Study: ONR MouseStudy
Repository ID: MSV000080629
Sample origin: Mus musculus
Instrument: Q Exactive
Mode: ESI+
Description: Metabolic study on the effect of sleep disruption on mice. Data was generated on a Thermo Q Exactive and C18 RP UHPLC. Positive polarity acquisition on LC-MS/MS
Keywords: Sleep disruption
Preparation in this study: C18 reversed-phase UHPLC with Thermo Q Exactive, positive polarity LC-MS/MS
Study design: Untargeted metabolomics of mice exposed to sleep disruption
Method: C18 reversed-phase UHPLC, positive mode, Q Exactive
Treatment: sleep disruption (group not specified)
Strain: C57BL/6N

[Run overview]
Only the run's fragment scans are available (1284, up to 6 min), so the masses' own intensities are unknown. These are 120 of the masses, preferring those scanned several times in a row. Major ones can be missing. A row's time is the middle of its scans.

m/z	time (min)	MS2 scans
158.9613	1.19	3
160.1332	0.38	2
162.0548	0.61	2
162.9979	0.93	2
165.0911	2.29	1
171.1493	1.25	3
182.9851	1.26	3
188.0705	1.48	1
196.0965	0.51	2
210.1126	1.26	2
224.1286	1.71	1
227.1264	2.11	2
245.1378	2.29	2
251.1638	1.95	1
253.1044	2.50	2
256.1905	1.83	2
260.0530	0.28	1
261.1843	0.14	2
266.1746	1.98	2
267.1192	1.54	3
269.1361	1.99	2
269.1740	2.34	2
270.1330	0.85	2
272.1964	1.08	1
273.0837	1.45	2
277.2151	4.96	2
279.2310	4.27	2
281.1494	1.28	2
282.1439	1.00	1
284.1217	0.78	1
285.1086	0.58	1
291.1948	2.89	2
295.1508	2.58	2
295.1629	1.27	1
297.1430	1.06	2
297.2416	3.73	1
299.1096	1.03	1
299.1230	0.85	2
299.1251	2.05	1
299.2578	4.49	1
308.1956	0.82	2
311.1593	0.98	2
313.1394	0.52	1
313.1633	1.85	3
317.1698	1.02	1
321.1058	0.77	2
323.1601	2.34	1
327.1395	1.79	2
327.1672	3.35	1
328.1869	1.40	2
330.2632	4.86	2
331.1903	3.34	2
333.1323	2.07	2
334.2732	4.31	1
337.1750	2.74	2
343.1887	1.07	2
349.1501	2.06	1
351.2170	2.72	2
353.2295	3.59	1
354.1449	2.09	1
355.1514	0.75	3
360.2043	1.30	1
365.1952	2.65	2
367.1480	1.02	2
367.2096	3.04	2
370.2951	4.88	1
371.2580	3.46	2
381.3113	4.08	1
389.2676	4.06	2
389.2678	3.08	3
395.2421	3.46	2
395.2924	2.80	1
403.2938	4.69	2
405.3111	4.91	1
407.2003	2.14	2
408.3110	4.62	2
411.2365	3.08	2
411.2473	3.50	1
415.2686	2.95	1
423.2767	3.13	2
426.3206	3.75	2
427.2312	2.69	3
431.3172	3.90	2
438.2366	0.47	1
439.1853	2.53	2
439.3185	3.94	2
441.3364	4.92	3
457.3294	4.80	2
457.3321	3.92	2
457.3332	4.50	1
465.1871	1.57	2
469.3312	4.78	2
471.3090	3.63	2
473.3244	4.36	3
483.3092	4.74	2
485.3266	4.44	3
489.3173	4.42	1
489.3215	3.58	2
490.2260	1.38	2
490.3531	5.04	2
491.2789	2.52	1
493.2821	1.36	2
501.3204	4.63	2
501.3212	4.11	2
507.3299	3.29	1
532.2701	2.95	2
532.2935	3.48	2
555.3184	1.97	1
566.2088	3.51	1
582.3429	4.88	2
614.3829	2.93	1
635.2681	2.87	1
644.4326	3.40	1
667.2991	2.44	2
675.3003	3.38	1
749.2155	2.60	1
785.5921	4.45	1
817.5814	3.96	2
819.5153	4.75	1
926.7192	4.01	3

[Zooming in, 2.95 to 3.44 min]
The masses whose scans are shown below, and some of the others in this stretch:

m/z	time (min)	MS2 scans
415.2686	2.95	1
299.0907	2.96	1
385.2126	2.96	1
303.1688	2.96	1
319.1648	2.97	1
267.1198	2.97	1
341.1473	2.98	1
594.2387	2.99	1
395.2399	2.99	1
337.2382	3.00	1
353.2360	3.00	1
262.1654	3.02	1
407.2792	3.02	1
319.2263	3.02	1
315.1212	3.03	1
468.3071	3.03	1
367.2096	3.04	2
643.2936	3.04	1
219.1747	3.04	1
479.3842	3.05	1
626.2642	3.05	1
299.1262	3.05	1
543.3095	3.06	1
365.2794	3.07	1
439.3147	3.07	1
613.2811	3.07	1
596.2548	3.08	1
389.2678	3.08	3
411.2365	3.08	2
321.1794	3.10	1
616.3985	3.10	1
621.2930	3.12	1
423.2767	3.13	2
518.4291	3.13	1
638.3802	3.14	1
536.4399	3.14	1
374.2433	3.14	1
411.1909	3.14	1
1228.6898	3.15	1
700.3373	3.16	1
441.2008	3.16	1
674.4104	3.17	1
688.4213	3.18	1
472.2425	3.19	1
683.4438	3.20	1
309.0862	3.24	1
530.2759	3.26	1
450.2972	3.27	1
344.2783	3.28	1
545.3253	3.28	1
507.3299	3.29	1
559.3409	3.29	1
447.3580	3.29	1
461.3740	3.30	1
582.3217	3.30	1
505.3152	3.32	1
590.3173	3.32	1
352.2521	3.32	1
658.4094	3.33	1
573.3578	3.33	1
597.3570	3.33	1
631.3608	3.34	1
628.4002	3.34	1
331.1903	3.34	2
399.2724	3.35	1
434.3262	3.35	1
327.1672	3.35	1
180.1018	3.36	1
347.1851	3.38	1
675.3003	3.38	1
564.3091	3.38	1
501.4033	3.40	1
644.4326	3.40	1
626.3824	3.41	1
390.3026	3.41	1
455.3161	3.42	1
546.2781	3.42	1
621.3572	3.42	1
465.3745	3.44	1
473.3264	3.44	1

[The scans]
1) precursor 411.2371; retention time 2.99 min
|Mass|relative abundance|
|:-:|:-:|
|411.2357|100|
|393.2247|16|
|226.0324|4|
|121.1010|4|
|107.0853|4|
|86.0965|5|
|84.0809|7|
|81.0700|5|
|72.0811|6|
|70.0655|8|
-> Low-mass fragments fit 107.0853 C8H11+, 86.0965 C5H12N+, 84.0809 C5H10N+, 81.0700 C6H9+, 72.0811 C4H10N+, 70.0655 C4H8N+.

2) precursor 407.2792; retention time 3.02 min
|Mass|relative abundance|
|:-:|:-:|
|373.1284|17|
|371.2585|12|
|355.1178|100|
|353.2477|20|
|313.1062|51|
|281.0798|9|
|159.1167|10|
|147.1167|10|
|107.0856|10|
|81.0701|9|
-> C24H39O5+; most likely C24H38O5 as [M+H]+. No structure assigned. Much of the strong signal is not assigned to this ion.

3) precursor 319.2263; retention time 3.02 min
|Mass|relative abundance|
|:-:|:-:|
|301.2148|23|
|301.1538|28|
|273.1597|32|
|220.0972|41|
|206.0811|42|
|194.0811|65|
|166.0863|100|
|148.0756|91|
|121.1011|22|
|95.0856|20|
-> Neutral losses: H2O to 301.2148. Low-mass fragments fit 95.0856 C7H11+.

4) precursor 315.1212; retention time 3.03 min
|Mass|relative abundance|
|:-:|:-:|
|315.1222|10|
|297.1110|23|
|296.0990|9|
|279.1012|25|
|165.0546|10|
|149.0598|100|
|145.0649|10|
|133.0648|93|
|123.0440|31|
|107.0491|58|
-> C18H19O5+; most likely C18H18O5 as [M+H]+. No structure assigned. Confidence 0.96. Likely class: Furanoid lignans.
Annotated peaks: 315.1222 = C18H19O5+ precursor; 297.1110 = C18H17O4+ loss of H2O; 279.1012 = C18H15O3+ loss of 2 H2O; 165.0546 = C9H9O3+; 149.0598 = C9H9O2+; 145.0649 = C10H9O+; 133.0648 = C9H9O+; 123.0440 = C7H7O2+; 107.0491 = C7H7O+
Chance of each structure for C18H18O5 [M+H]+: 4-Hydroxyenterolactone, O=C1OCC(Cc2cccc(O)c2)C1Cc1ccc(O)c(O)c1: 0.23; 4'-Hydroxyenterolactone, O=C1OCC(Cc2ccc(O)c(O)c2)C1Cc1cccc(O)c1: 0.20; 5-Hydroxyenterolactone, O=C1OCC(Cc2cccc(O)c2)C1Cc1cc(O)cc(O)c1: 0.06; 2'-Hydroxyenterolactone, O=C1OCC(Cc2cccc(O)c2O)C1Cc1cccc(O)c1: 0.05; something else: 0.46

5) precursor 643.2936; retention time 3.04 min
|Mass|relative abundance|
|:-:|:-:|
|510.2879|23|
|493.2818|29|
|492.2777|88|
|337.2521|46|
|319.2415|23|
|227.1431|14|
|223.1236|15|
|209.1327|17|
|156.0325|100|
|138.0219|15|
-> No annotation.

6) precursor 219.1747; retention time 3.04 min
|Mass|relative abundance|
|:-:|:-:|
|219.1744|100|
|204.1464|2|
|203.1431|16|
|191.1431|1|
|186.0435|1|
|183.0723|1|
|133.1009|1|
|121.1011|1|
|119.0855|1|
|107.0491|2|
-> Tentative composition C15H23O+. Confidence 0.74.
Annotated peaks: 219.1744 = C15H23O+ precursor; 203.1431 = C14H19O+ loss of CH4; 191.1431 = C13H19O+ loss of C2H4; 133.1009 = C10H13+ loss of C5H10O; 119.0855 = C9H11+; 107.0491 = C7H7O+
Chance of each structure for C15H22O [M+H]+: 3,5-Di-tert-butylbenzaldehyde, CC(C)(C)c1cc(C=O)cc(C(C)(C)C)c1: 0.38; something else: 0.62

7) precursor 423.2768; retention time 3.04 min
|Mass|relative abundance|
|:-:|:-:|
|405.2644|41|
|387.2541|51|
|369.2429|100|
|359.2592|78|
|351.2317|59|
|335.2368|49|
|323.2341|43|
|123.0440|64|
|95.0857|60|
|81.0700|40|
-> Neutral losses: 2 H2O to 387.2541, CH2O2 + H2O to 359.2592. Low-mass fragments fit 95.0857 C7H11+, 81.0700 C6H9+.

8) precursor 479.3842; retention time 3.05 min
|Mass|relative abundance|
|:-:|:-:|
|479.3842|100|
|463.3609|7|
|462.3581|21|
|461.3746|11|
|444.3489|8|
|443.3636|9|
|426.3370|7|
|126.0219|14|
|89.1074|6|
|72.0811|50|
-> C28H51N2O4+; most likely C28H50N2O4 as [M+H]+. No structure assigned. Confidence 0.97. Likely class: Steroids and steroid derivatives.
Annotated peaks: 479.3842 = C28H51N2O4+ precursor; 462.3581 = C28H48NO4+ loss of NH3; 461.3746 = C28H49N2O3+ loss of H2O; 444.3489 = C28H46NO3+ loss of H2O + NH3; 443.3636 = C28H47N2O2+ loss of 2 H2O; 426.3370 = C28H44NO2+ loss of 2 H2O + NH3; 89.1074 = C4H13N2+; 72.0811 = C4H10N+
Chance of each structure for C28H50N2O4 [M+H]+: CC(CCC(=O)NCCCCN)C1CCC2C3C(O)C(O)C4CC(O)CCC4(C)C3CCC12C (in silico): 0.12; Putrescine-CA, CC(CCC(=O)NCCCCN)C1CCC2C3C(O)CC4CC(O)CCC4(C)C3CC(O)C12C: 0.03; something else: 0.85

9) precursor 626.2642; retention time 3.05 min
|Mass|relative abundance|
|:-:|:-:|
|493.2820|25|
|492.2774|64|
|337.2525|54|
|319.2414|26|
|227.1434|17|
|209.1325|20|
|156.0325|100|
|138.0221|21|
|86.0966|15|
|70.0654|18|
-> Low-mass fragments fit 86.0966 C5H12N+, 70.0654 C4H8N+.

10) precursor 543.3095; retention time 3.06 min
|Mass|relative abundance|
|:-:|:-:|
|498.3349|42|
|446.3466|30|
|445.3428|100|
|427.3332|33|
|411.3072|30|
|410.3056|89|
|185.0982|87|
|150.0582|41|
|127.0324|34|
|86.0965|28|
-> Low-mass fragments fit 86.0965 C5H12N+.

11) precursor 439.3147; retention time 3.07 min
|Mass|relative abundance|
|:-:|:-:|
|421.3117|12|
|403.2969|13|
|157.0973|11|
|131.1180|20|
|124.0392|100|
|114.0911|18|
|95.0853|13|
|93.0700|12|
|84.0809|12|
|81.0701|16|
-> Low-mass fragments fit 95.0853 C7H11+, 93.0700 C7H9+, 84.0809 C5H10N+, 81.0701 C6H9+.

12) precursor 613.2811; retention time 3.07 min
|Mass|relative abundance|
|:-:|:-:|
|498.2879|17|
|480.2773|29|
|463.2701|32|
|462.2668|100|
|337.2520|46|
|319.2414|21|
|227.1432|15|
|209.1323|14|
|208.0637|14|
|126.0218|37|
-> Tentatively 3-Sulfocholyltaurine, CC(CCC(=O)NCCS(=O)(=O)O)C1CCC2C3C(O)CC4CC(OS(=O)(=O)O)CCC4(C)C3CC(O)C12C or a related isomer (C26H45NO10S2, [M+NH4]+). Confidence 0.52. Likely class: Steroids and steroid derivatives.
Annotated peaks: 480.2773 = C22H42NO10+; 462.2668 = C22H40NO9+; 227.1432 = C16H19O+; 208.0637 = C7H14NO4S+; 126.0218 = C2H8NO3S+
Chance of each structure for C26H45NO10S2 [M+NH4]+: 3-Sulfocholyltaurine, CC(CCC(=O)NCCS(=O)(=O)O)C1CCC2C3C(O)CC4CC(OS(=O)(=O)O)CCC4(C)C3CC(O)C12C: 0.28; CC(CCC(=O)NCCS(=O)(=O)O)C1CCC2C3C(OS(=O)(=O)O)CC4CC(O)CCC4(C)C3CC(O)C12C: 0.14; CC(CCC(=O)NCCS(=O)(=O)O)C1CCC2C3C(O)CC4CC(O)CCC4(C)C3CC(OS(=O)(=O)O)C12C (in silico): 0.03; something else: 0.55

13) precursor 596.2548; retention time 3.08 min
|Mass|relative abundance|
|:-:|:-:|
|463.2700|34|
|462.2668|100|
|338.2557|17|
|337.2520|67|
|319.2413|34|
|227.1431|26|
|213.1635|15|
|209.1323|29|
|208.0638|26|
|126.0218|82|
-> Appears at about the same time as scan 12, and the two masses fit one molecule, C26H45NO10S2, as [M+NH4]+ there and [M+H]+ here. Tentatively 3-Sulfocholyltaurine, CC(CCC(=O)NCCS(=O)(=O)O)C1CCC2C3C(O)CC4CC(OS(=O)(=O)O)CCC4(C)C3CC(O)C12C or a related isomer (C26H45NO10S2, [M+H]+). Confidence 0.52. Likely class: Steroids and steroid derivatives.
Annotated peaks: 462.2668 = C22H40NO9+; 337.2520 = C24H33O+; 319.2413 = C24H31+; 227.1431 = C16H19O+; 213.1635 = C16H21+; 209.1323 = C16H17+; 208.0638 = C7H14NO4S+; 126.0218 = C2H8NO3S+
Chance of each structure for C26H45NO10S2 [M+H]+: 3-Sulfocholyltaurine, CC(CCC(=O)NCCS(=O)(=O)O)C1CCC2C3C(O)CC4CC(OS(=O)(=O)O)CCC4(C)C3CC(O)C12C: 0.40; CC(CCC(=O)NCCS(=O)(=O)O)C1CCC2C3C(OS(=O)(=O)O)CC4CC(O)CCC4(C)C3CC(O)C12C: 0.13; CC(CCC(=O)NCCS(=O)(=O)O)C1CCC2C3C(OS(=O)(=O)O)C(O)C4CC(O)CCC4(C)C3CCC12C: 0.06; something else: 0.41

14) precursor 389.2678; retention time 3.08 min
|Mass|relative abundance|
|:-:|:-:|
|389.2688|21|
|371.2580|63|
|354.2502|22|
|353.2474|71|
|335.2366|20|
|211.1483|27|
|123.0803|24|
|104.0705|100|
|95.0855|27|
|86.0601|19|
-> Tentative composition C24H37O4+. Confidence 0.76. Likely class: Steroids and steroid derivatives.
Annotated peaks: 389.2688 = C24H37O4+ precursor; 371.2580 = C24H35O3+ loss of H2O; 353.2474 = C24H33O2+ loss of 2 H2O; 335.2366 = C24H31O+ loss of 3 H2O; 211.1483 = C16H19+; 123.0803 = C8H11O+; 95.0855 = C7H11+

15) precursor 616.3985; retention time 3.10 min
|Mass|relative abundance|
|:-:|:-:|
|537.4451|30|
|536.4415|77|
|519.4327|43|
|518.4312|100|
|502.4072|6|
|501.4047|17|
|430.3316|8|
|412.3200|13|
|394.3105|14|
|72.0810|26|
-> C31H58N3O7S+; most likely C31H57N3O7S as [M+H]+. No structure assigned. Confidence 0.87. Likely class: Steroids and steroid derivatives.
Annotated peaks: 536.4415 = C31H58N3O4+ loss of SO3; 518.4312 = C31H56N3O3+ loss of H2O4S; 430.3316 = C27H44NO3+; 394.3105 = C19H44N3O3S+; 72.0810 = C4H10N+
Chance of each structure for C31H57N3O7S [M+H]+: CC(CCC(=O)NCCCCNCCCN)C1CCC2C3C(O)CC4CC(OS(=O)(=O)O)CCC4(C)C3CC(O)C12C (in silico): 0.07; CC(CCC(=O)NCCCNCCCCN)C1CCC2C3C(O)CC4CC(OS(=O)(=O)O)CCC4(C)C3CC(O)C12C (in silico): 0.07; something else: 0.86

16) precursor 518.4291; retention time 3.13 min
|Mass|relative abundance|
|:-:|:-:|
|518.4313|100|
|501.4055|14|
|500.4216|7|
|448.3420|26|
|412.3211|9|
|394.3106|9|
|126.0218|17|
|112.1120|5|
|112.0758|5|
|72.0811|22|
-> Tentative composition C31H56N3O3+. Confidence 0.77.
Annotated peaks: 518.4313 = C31H56N3O3+ precursor; 501.4055 = C31H53N2O3+ loss of NH3; 500.4216 = C31H54N3O2+ loss of H2O; 112.1120 = C7H14N+; 112.0758 = C6H10NO+; 72.0811 = C4H10N+

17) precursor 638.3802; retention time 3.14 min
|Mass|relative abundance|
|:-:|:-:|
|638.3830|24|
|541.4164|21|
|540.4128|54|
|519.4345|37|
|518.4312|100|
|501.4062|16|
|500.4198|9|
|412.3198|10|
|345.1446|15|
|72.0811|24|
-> Elutes with scan 15, and together they fit one molecule, C31H57N3O7S, as [M+H]+ there and [M+Na]+ here. That would make the ion C31H57N3NaO7S+.
Annotated peaks: 638.3830 = C31H57N3NaO7S+ precursor; 540.4128 = C31H55N3NaO3+ loss of H2O4S; 518.4312 = C29H57N3NaO3+; 501.4062 = C28H57N2O3S+; 500.4198 = C29H55N3NaO2+; 72.0811 = C4H10N+

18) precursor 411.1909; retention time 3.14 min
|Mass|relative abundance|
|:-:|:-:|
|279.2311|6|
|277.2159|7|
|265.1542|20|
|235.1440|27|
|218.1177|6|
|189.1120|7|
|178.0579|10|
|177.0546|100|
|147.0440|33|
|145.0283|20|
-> [M+H]+ of C23H26N2O5, probably COc1cc(C=CC(=O)NCCCCNC(=O)C=Cc2ccc(O)cc2)ccc1O. Confidence 0.72. Likely class: Cinnamic acids and derivatives.
Annotated peaks: 265.1542 = C14H21N2O3+; 235.1440 = C13H19N2O2+ (*NCCCCNC(=O)C=Cc1ccc(O)cc1); 218.1177 = C13H16NO2+ (*CCCCNC(=O)C=Cc1ccc(O)cc1); 189.1120 = C9H17O4+; 177.0546 = C10H9O3+ feruloyl acylium; 147.0440 = C9H7O2+ coumaroyl acylium; 145.0283 = C9H5O2+
Chance of each structure for C23H26N2O5 [M+H]+: COc1cc(C=CC(=O)NCCCCNC(=O)C=Cc2ccc(O)cc2)ccc1O: 0.72; Coumaroyl feruloylputrescine, COc1cc(C=CC(=O)N(CCCCN)C(=O)C=Cc2ccc(O)cc2)ccc1O: 0.04; something else: 0.24

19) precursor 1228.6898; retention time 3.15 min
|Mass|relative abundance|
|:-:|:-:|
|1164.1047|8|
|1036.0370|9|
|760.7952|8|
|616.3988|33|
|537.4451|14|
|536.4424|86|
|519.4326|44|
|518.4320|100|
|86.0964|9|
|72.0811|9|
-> Low-mass fragments fit 86.0964 C5H12N+, 72.0811 C4H10N+.

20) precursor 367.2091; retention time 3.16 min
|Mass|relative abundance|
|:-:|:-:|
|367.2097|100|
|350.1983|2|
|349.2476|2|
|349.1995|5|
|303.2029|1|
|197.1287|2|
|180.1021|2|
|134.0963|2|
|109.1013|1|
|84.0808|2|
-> Neutral losses: H2O to 349.1995. Low-mass fragments fit 134.0963 C9H12N+, 109.1013 C8H13+, 84.0808 C5H10N+.

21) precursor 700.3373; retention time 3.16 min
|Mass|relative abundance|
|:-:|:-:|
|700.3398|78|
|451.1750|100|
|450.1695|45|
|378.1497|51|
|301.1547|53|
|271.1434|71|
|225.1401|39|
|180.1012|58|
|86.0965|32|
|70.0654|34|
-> Low-mass fragments fit 86.0965 C5H12N+, 70.0654 C4H8N+.

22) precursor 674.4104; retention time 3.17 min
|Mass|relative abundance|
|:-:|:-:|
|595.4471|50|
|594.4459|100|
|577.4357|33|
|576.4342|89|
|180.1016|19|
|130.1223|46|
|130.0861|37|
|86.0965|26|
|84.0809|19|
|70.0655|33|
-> Neutral losses: HPO3 to 594.4459, H3PO4 to 576.4342. Low-mass fragments fit 86.0965 C5H12N+, 84.0809 C5H10N+, 70.0655 C4H8N+.

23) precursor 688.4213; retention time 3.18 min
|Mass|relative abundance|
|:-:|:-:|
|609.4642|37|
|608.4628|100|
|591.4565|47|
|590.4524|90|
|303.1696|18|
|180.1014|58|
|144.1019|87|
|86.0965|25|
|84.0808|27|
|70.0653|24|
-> Neutral losses: SO3 to 608.4628. Low-mass fragments fit 86.0965 C5H12N+, 84.0808 C5H10N+, 70.0653 C4H8N+.

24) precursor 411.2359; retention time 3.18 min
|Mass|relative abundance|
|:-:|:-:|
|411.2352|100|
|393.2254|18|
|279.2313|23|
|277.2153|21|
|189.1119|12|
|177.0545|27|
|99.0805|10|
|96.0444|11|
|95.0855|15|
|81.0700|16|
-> Neutral losses: H2O to 393.2254. Low-mass fragments fit 95.0855 C7H11+, 81.0700 C6H9+.

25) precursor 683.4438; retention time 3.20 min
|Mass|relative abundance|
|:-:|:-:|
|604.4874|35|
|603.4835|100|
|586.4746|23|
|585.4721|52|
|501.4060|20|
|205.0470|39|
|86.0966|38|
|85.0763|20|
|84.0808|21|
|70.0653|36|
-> Low-mass fragments fit 86.0966 C5H12N+, 85.0763 C4H9N2+, 84.0808 C5H10N+, 70.0653 C4H8N+.

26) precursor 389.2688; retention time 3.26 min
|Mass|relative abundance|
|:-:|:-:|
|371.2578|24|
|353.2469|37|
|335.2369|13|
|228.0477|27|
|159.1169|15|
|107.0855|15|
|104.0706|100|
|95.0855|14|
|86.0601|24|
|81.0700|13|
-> Tentative composition C24H37O4+. Confidence 0.74.
Annotated peaks: 371.2578 = C24H35O3+ loss of H2O; 353.2469 = C24H33O2+ loss of 2 H2O; 335.2369 = C24H31O+ loss of 3 H2O; 159.1169 = C12H15+; 107.0855 = C8H11+; 95.0855 = C7H11+; 81.0700 = C6H9+

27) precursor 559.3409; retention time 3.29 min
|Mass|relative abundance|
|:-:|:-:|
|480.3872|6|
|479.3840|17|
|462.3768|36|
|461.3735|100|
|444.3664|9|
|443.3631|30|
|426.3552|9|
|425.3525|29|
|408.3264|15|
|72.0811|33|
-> C28H51N2O7S+; most likely C28H50N2O7S as [M+H]+. No structure assigned. Confidence 0.90. Likely class: Steroids and steroid derivatives.
Annotated peaks: 479.3840 = C28H51N2O4+ loss of SO3; 461.3735 = C28H49N2O3+ loss of H2O4S; 72.0811 = C4H10N+
Chance of each structure for C28H50N2O7S [M+H]+: CC(CCC(=O)NCCCCN)C1CCC2C3C(O)CC4CC(OS(=O)(=O)O)CCC4(C)C3CC(O)C12C (in silico): 0.17; CC(CCC(=O)NCCCCN)C1CCC2C3C(O)CC4CC(O)CCC4(C)C3CC(OS(=O)(=O)O)C12C (in silico): 0.04; CC(CCC(=O)NCCCCN)C1CCC2C3C(OS(=O)(=O)O)CC4CC(O)CCC4(C)C3CC(O)C12C (in silico): 0.03; something else: 0.76

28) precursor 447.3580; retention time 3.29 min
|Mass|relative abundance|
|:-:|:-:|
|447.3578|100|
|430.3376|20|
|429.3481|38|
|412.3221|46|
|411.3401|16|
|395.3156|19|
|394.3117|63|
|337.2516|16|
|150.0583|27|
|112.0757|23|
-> The ion is C27H47N2O3+. Confidence 0.98. Likely class: Steroids and steroid derivatives.
Annotated peaks: 447.3578 = C27H47N2O3+ precursor; 429.3481 = C27H45N2O2+ loss of H2O; 412.3221 = C27H42NO2+ loss of H2O + NH3; 394.3117 = C27H40NO+ loss of 2 H2O + NH3; 337.2516 = C24H33O+; 112.0757 = C6H10NO+

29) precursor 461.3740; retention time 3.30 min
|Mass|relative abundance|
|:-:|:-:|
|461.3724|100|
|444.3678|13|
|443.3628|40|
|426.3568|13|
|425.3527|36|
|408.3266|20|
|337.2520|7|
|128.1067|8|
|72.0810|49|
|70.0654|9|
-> The ion is C28H49N2O3+. Confidence 1.00. Likely class: Steroids and steroid derivatives.
Annotated peaks: 461.3724 = C28H49N2O3+ precursor; 443.3628 = C28H47N2O2+ loss of H2O; 425.3527 = C28H45N2O+ loss of 2 H2O; 408.3266 = C28H42NO+ loss of 2 H2O + NH3; 128.1067 = C7H14NO+; 72.0810 = C4H10N+; 70.0654 = C4H8N+

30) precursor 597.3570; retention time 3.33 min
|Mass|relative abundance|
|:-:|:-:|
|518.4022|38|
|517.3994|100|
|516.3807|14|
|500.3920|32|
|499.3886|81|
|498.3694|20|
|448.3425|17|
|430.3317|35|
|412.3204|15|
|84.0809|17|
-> Neutral losses: SO3 to 517.3994. Low-mass fragments fit 84.0809 C5H10N+.

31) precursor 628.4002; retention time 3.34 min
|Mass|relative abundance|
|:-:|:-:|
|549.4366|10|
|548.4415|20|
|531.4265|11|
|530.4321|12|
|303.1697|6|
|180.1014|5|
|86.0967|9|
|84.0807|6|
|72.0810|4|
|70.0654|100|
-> Neutral losses: SO3 to 548.4415. Low-mass fragments fit 86.0967 C5H12N+, 84.0807 C5H10N+, 70.0654 C4H8N+.

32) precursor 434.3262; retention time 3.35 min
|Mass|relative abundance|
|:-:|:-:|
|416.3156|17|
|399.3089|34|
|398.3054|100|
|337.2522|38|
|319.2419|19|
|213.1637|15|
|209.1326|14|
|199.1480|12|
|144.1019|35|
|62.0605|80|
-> Likely CC(CCC(=O)OCCN)C1CCC2C3C(O)CC4CC(O)CCC4(C)C3CC(O)C12C or a close isomer (C26H45NO5, [M+H-H2O]+). Confidence 0.77. Likely class: Steroids and steroid derivatives.
Annotated peaks: 416.3156 = C26H42NO3+ loss of H2O; 398.3054 = C26H40NO2+ loss of 2 H2O; 337.2522 = C24H33O+; 319.2419 = C24H31+; 213.1637 = C16H21+; 209.1326 = C16H17+; 199.1480 = C15H19+; 144.1019 = C7H14NO2+; 62.0605 = C2H8NO+
Chance of each structure for C26H45NO5 [M+H-H2O]+: CC(CCC(=O)OCCN)C1CCC2C3C(O)CC4CC(O)CCC4(C)C3CC(O)C12C: 0.40; CC(CCC(=O)NCCO)C1CCC2C3C(O)CC4CC(O)CCC4(C)C3CC(O)C12C (in silico): 0.04; something else: 0.56

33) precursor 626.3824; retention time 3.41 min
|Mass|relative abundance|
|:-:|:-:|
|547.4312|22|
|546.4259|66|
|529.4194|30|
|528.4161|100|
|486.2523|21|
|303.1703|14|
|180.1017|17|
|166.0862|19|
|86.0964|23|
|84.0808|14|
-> Neutral losses: SO3 to 546.4259. Low-mass fragments fit 86.0964 C5H12N+, 84.0808 C5H10N+.

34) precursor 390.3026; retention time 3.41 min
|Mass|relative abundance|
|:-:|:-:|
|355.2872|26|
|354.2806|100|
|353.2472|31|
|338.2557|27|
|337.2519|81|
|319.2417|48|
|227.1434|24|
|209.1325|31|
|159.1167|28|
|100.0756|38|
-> The ion is C24H40NO3+. Confidence 1.00. Likely class: Steroids and steroid derivatives.
Annotated peaks: 355.2872 = C24H37NO+•; 354.2806 = C24H36NO+ loss of 2 H2O; 337.2519 = C24H33O+ loss of 2 H2O + NH3; 319.2417 = C24H31+; 209.1325 = C16H17+; 159.1167 = C12H15+; 100.0756 = C5H10NO+
Chance of each structure: CC(CCC(N)=O)C1CCC2C3C(O)CC4CC(O)CCC4(C)C3CC(O)C12C as [M+H-H2O]+: 0.41; CC(CCC(N)=O)C1CCC2=C3CCC4CC(O)CCC4(C)C3CC(O)C21C as [M+H]+: 0.09; something else: 0.50

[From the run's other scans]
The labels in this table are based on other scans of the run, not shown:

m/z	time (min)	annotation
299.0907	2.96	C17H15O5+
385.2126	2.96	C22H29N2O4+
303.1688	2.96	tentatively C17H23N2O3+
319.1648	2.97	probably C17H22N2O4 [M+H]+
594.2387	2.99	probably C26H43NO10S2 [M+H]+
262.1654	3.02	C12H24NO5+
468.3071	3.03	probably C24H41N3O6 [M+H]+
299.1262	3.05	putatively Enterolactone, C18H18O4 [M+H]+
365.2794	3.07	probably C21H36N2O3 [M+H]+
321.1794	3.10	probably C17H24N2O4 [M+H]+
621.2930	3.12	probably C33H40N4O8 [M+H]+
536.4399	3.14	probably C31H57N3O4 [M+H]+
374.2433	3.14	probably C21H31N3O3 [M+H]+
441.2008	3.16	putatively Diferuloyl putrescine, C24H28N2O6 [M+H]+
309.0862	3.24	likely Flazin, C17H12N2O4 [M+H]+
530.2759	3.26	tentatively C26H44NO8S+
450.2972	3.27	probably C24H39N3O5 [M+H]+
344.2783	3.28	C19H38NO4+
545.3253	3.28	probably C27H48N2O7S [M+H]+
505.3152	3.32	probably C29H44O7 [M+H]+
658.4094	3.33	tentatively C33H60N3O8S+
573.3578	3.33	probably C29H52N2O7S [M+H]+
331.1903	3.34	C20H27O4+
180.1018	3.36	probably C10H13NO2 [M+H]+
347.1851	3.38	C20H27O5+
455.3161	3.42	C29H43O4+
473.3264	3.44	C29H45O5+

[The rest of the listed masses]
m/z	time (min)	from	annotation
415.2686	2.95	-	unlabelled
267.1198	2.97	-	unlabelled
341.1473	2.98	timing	probably [M+Na]+ of the molecule that gives 319.1648 (C17H22N2O4)
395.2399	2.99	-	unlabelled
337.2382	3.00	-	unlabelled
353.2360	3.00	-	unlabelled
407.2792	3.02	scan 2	probably C24H38O5 [M+H]+ (the spectrum may be mixed)
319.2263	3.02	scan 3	unlabelled
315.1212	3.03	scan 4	probably C18H18O5 [M+H]+
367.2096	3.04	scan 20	unlabelled
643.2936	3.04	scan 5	unlabelled
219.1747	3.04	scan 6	tentatively C15H23O+
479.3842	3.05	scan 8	probably C28H50N2O4 [M+H]+
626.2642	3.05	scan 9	unlabelled
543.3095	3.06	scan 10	unlabelled
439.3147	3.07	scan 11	unlabelled
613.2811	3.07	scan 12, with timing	probably [M+NH4]+ of the molecule that gives 596.2548 (tentatively 3-Sulfocholyltaurine or an isomer)
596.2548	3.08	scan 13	tentatively 3-Sulfocholyltaurine or an isomer, C26H45NO10S2 [M+H]+
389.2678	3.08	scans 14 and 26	tentatively C24H37O4+
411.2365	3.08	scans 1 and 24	unlabelled
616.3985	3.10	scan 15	probably C31H57N3O7S [M+H]+
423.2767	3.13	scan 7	unlabelled
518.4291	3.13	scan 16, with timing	probably [M+H-H2O]+ of the molecule that gives 536.4399 (C31H57N3O4)
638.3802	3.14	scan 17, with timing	probably [M+Na]+ of the molecule that gives 616.3985 (C31H57N3O7S)
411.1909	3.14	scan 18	likely COc1cc(C=CC(=O)NCCCCNC(=O)C=Cc2ccc(O)cc2)ccc1O, C23H26N2O5 [M+H]+
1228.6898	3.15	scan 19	unlabelled
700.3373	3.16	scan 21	unlabelled
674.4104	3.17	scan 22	unlabelled
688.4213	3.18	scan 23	unlabelled
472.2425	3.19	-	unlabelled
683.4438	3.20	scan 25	unlabelled
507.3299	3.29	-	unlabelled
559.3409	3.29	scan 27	probably C28H50N2O7S [M+H]+
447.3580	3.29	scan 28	C27H47N2O3+
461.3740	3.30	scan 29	C28H49N2O3+
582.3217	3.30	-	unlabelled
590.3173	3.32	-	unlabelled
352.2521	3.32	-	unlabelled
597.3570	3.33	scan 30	unlabelled
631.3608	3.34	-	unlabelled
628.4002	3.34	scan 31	unlabelled
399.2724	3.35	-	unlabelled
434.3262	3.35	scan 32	likely CC(CCC(=O)OCCN)C1CCC2C3C(O)CC4CC(O)CCC4(C)C3CC(O)C12C or an isomer, C26H45NO5 [M+H-H2O]+
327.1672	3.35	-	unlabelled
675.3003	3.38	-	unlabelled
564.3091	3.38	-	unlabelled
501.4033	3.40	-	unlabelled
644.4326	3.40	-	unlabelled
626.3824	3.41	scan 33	unlabelled
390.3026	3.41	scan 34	C24H40NO3+
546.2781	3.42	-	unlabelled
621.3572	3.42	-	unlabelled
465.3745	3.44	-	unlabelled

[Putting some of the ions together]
- At 2.97 min, 2 masses probably come from one molecule, C17H22N2O4: 319.1648 [M+H]+ and 341.1473 [M+Na]+.
- At 3.08 min, 2 masses probably come from one molecule, tentatively 3-Sulfocholyltaurine or an isomer (C26H45NO10S2): 596.2548 [M+H]+ and 613.2811 [M+NH4]+.
- At 3.10 min, 2 masses probably come from one molecule, C31H57N3O7S: 616.3985 [M+H]+ and 638.3802 [M+Na]+.
- At 3.14 min, 2 masses probably come from one molecule, C31H57N3O4: 536.4399 [M+H]+ and 518.4291 [M+H-H2O]+.